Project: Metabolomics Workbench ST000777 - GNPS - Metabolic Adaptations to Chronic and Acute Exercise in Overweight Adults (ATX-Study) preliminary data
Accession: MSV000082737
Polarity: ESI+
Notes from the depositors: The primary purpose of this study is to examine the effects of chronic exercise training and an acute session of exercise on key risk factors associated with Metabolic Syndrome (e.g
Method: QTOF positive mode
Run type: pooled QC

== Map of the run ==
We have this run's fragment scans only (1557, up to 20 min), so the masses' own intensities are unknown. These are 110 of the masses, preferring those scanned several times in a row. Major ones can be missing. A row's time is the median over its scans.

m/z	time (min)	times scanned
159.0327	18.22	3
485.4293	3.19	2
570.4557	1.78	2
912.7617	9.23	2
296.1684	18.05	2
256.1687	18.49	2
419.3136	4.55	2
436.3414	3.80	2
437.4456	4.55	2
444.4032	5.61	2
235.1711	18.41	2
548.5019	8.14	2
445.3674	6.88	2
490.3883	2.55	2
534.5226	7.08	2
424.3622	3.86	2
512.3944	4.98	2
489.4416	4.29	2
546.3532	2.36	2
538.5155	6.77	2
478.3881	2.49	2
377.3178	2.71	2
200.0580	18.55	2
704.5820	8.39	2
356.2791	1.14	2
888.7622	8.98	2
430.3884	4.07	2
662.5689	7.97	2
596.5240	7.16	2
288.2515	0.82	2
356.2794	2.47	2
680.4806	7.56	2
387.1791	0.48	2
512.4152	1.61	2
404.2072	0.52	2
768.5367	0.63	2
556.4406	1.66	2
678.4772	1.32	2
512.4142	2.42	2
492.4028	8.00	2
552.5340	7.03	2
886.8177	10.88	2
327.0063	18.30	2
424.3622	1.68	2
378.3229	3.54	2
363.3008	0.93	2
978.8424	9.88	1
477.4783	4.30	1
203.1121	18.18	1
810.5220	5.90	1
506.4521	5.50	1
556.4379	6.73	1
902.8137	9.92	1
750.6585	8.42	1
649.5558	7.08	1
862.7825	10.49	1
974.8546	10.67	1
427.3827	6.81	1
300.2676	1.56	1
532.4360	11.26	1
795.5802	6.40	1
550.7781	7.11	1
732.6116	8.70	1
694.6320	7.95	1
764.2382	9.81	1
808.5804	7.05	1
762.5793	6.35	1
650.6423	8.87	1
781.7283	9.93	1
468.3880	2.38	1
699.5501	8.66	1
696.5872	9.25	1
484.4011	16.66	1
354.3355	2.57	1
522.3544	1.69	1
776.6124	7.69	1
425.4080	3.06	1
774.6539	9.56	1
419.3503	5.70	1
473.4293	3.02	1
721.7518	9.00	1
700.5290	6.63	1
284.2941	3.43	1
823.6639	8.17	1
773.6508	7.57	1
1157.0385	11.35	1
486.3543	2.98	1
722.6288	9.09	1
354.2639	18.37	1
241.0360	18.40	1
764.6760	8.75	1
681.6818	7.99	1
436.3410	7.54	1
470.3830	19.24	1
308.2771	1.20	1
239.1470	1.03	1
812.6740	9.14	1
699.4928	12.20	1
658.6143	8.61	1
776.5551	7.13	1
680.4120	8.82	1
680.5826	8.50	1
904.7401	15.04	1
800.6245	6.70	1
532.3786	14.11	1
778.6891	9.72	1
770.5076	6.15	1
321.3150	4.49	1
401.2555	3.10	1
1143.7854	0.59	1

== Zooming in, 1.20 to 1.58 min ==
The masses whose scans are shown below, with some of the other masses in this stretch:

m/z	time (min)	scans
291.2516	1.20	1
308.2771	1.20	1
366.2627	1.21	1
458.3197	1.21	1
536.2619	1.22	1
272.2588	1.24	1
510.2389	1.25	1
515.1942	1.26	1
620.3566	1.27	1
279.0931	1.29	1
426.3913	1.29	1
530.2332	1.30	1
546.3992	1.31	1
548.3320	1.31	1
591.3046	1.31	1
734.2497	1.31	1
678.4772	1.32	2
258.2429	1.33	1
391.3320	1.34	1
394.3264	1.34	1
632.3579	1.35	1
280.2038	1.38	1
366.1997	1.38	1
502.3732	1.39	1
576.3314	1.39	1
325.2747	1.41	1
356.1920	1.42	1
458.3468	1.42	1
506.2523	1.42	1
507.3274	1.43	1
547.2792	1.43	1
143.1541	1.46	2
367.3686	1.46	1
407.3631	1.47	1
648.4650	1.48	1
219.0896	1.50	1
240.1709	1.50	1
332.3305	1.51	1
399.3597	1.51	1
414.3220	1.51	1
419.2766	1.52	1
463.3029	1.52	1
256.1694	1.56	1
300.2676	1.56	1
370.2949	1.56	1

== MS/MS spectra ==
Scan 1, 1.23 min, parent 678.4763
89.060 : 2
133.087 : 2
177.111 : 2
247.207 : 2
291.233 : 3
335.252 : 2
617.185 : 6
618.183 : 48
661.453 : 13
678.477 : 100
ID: Best ion formula, uncertain: C35H68NO11+.

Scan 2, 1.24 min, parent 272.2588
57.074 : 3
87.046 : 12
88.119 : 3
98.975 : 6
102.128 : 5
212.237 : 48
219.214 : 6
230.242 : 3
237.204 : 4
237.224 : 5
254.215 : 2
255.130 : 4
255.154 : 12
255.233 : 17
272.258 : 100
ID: Best ion formula, uncertain: C16H34NO2+. This scan alone may not settle the call.
Annotated peaks:
  m/z 272.258 C16H34NO2+ (precursor)
  m/z 255.233 C16H31O2+
  m/z 212.237 C14H30N+
  m/z 102.128 C6H16N+

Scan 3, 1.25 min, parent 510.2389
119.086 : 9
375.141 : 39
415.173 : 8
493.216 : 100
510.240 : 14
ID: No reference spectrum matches. No confident formula. Losses from the precursor: NH3 to 493.216. Fragments with one fitting formula: 119.086 C9H11+.

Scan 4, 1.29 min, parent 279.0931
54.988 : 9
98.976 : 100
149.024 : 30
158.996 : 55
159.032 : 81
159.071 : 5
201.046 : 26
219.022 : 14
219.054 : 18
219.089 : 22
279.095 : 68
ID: Reads as metal adduct ion.

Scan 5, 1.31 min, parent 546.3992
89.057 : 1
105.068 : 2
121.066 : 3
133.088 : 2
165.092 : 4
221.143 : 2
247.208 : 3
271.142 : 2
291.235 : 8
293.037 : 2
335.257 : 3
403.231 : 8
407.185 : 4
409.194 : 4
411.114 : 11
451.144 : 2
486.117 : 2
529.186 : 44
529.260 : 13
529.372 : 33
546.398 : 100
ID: Ion formula C29H56NO8+; adduct and structure open. This scan alone may not settle the call.

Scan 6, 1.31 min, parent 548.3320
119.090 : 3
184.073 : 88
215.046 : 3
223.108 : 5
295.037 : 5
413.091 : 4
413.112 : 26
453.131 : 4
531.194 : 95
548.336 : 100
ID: Best ion formula, uncertain: C27H51NO8P+.

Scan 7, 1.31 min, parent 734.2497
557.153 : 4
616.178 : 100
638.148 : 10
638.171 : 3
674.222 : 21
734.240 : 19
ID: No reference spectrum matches. Ranked ion formulas (unconfirmed): C35H41N3NaO13+ 0.08.

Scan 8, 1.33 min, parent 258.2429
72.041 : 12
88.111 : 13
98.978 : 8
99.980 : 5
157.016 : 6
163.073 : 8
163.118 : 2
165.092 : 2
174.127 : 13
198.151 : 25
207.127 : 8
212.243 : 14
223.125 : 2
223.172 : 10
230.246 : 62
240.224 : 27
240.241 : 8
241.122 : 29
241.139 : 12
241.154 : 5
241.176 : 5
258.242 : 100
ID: Ion formula C15H32NO2+; adduct and structure open. This scan alone may not settle the call.

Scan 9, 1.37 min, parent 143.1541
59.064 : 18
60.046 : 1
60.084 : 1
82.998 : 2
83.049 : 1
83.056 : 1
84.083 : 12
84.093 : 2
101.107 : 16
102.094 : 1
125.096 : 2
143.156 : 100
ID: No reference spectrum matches. No confident formula. Losses from the precursor: C3H6 to 101.107. Fragments with one fitting formula: 101.107 C5H13N2+.

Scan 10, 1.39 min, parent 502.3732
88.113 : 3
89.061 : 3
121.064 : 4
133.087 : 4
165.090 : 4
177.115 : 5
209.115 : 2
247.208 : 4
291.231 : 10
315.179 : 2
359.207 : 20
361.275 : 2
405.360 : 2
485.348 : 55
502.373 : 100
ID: Likely formula C27H48O7 ([M+NH4]+, ion C27H52NO7+). Likely class: Benzene and substituted derivatives.
Structure candidates for C27H48O7 [M+NH4]+, most likely first:
  0.13 CCCCCCC(C)(C)c1ccc(OCCOCCOCCOCCOCCOCCO)cc1
  0.12 CCCCCCCCCc1ccc(OCCOCCOCCOCCOCCOCCO)cc1
  0.75 other
Annotated peaks:
  m/z 502.373 C27H52NO7+ (precursor)
  m/z 485.348 C27H49O7+
  m/z 359.207 C18H31O7+
  m/z 165.090 C10H13O2+
  m/z 121.064 C8H9O+

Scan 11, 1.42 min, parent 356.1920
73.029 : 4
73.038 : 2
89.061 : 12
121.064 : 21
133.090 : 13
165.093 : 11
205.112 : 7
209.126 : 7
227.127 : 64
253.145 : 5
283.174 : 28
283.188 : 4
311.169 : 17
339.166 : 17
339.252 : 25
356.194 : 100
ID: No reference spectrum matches. No confident formula. Losses from the precursor: NH3 to 339.166. Fragments with one fitting formula: 73.029 C3H5O2+.

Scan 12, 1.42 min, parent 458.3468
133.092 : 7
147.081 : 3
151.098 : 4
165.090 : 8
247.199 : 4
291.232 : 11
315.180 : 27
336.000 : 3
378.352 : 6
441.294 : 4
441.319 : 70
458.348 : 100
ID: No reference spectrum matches. Ranked ion formulas (unconfirmed): C25H48NO6+ 0.71. If right, neutral C25H44O6, [M+NH4]+. If C25H48NO6+: fragments: 441.319 C25H45O6+, 315.180 C16H27O6+.

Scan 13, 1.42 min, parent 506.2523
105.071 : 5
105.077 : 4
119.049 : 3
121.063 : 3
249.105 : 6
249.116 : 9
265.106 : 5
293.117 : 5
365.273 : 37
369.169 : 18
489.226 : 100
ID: Best ion formula, uncertain: C30H36NO6+.
Annotated peaks:
  m/z 489.226 C30H33O6+
  m/z 369.169 C22H25O5+
  m/z 293.117 C19H17O3+
  m/z 105.071 C8H9+

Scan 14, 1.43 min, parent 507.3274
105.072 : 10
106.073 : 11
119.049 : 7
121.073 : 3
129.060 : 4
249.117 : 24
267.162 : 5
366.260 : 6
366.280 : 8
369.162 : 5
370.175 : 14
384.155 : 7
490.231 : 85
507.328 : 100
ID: Comes out with scan 10, and together they fit one molecule, C27H48O7, as [M+NH4]+ there and [M+Na]+ here. That would make the ion C27H48NaO7+.

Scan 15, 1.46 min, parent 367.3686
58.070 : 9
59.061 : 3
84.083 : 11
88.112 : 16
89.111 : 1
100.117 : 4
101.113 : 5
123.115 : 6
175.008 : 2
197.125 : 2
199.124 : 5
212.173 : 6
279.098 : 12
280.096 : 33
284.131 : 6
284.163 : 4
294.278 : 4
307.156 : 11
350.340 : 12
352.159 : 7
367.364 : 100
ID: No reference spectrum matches. No confident formula. Fragments with one fitting formula: 88.112 C5H14N+, 59.061 C2H7N2+.

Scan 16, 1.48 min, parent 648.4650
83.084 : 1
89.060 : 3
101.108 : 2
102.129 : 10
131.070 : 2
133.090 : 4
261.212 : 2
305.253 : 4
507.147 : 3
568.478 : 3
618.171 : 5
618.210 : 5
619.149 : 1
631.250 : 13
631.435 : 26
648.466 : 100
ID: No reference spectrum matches. No confident formula. Fragments with one fitting formula: 101.108 C5H13N2+, 89.060 C4H9O2+.

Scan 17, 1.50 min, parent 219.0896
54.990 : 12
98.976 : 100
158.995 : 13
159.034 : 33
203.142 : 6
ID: Reads as metal adduct ion.

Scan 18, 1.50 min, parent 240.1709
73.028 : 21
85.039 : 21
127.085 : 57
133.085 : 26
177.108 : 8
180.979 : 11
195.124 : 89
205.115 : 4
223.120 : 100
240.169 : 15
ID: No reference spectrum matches. No confident formula. Fragments with one fitting formula: 85.039 C3H5N2O+, 73.028 C3H5O2+.

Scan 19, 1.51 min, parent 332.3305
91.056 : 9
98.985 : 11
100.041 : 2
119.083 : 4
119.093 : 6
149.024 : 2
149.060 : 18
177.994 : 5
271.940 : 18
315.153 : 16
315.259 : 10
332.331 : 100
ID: Best ion formula, uncertain: C23H42N+. This scan alone may not settle the call.

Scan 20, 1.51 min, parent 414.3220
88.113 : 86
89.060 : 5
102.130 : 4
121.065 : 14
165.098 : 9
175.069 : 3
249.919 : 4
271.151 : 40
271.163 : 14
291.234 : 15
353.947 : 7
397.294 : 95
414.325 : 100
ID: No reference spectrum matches. No confident formula. Fragments with one fitting formula: 121.065 C8H9O+, 88.113 C5H14N+.

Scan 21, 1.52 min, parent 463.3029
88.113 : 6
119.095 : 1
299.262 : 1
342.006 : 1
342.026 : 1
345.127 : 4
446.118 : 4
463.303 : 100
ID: Best ion formula, uncertain: C25H44NaO6+. Another ion of the same compound would help confirm this.

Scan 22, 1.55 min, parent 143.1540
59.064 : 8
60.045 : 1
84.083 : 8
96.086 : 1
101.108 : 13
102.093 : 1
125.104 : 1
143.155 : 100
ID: Likely formula C8H18N2 ([M+H]+, ion C8H19N2+).

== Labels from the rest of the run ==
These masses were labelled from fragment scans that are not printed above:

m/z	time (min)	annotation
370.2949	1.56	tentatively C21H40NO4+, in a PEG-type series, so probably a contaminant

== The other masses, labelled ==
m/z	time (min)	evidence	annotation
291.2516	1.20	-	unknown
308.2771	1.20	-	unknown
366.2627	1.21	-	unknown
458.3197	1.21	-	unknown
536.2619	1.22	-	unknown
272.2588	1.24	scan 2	tentatively C16H34NO2+
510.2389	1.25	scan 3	unknown
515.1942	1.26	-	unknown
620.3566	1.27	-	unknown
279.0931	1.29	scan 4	probably a metal adduct ion
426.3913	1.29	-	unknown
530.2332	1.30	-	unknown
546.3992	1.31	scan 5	probably C29H56NO8+, in a PEG-type series, so probably a contaminant
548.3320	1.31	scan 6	tentatively C27H51NO8P+
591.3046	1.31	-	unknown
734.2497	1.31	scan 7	unknown
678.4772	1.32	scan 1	tentatively C35H68NO11+
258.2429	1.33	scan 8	probably C15H32NO2+
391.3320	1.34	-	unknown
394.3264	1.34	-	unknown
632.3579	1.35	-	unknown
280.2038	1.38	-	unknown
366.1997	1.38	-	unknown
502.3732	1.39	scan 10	probably C27H48O7 [M+NH4]+, in a PEG-type series, so probably a contaminant
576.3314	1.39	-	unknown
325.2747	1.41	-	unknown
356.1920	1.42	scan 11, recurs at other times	unknown (perhaps background, or a peak's tail)
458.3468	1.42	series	probably a PEG-type polymer or detergent, in a series 44.026 Da apart in neutral mass
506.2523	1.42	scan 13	tentatively C30H36NO6+
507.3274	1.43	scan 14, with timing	probably [M+Na]+ of the molecule that gives 502.3732 (C27H48O7), in a PEG-type series, so probably a contaminant
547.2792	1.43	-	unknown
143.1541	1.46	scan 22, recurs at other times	probably C8H18N2 [M+H]+ (perhaps background, or a peak's tail)
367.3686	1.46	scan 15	unknown
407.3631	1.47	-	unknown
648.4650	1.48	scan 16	unknown
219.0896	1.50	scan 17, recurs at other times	probably a metal adduct ion (perhaps background, or a peak's tail)
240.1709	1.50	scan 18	unknown
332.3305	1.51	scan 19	tentatively C23H42N+
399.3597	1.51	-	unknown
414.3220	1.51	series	probably a PEG-type polymer or detergent, in a series 44.026 Da apart in neutral mass
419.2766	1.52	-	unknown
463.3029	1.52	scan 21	tentatively C25H44NaO6+
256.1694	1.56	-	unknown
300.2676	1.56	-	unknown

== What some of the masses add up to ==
- At 1.39 min, 2 masses probably come from one molecule, C27H48O7, in a PEG-type series, so probably a contaminant: 502.3732 [M+NH4]+ and 507.3274 [M+Na]+.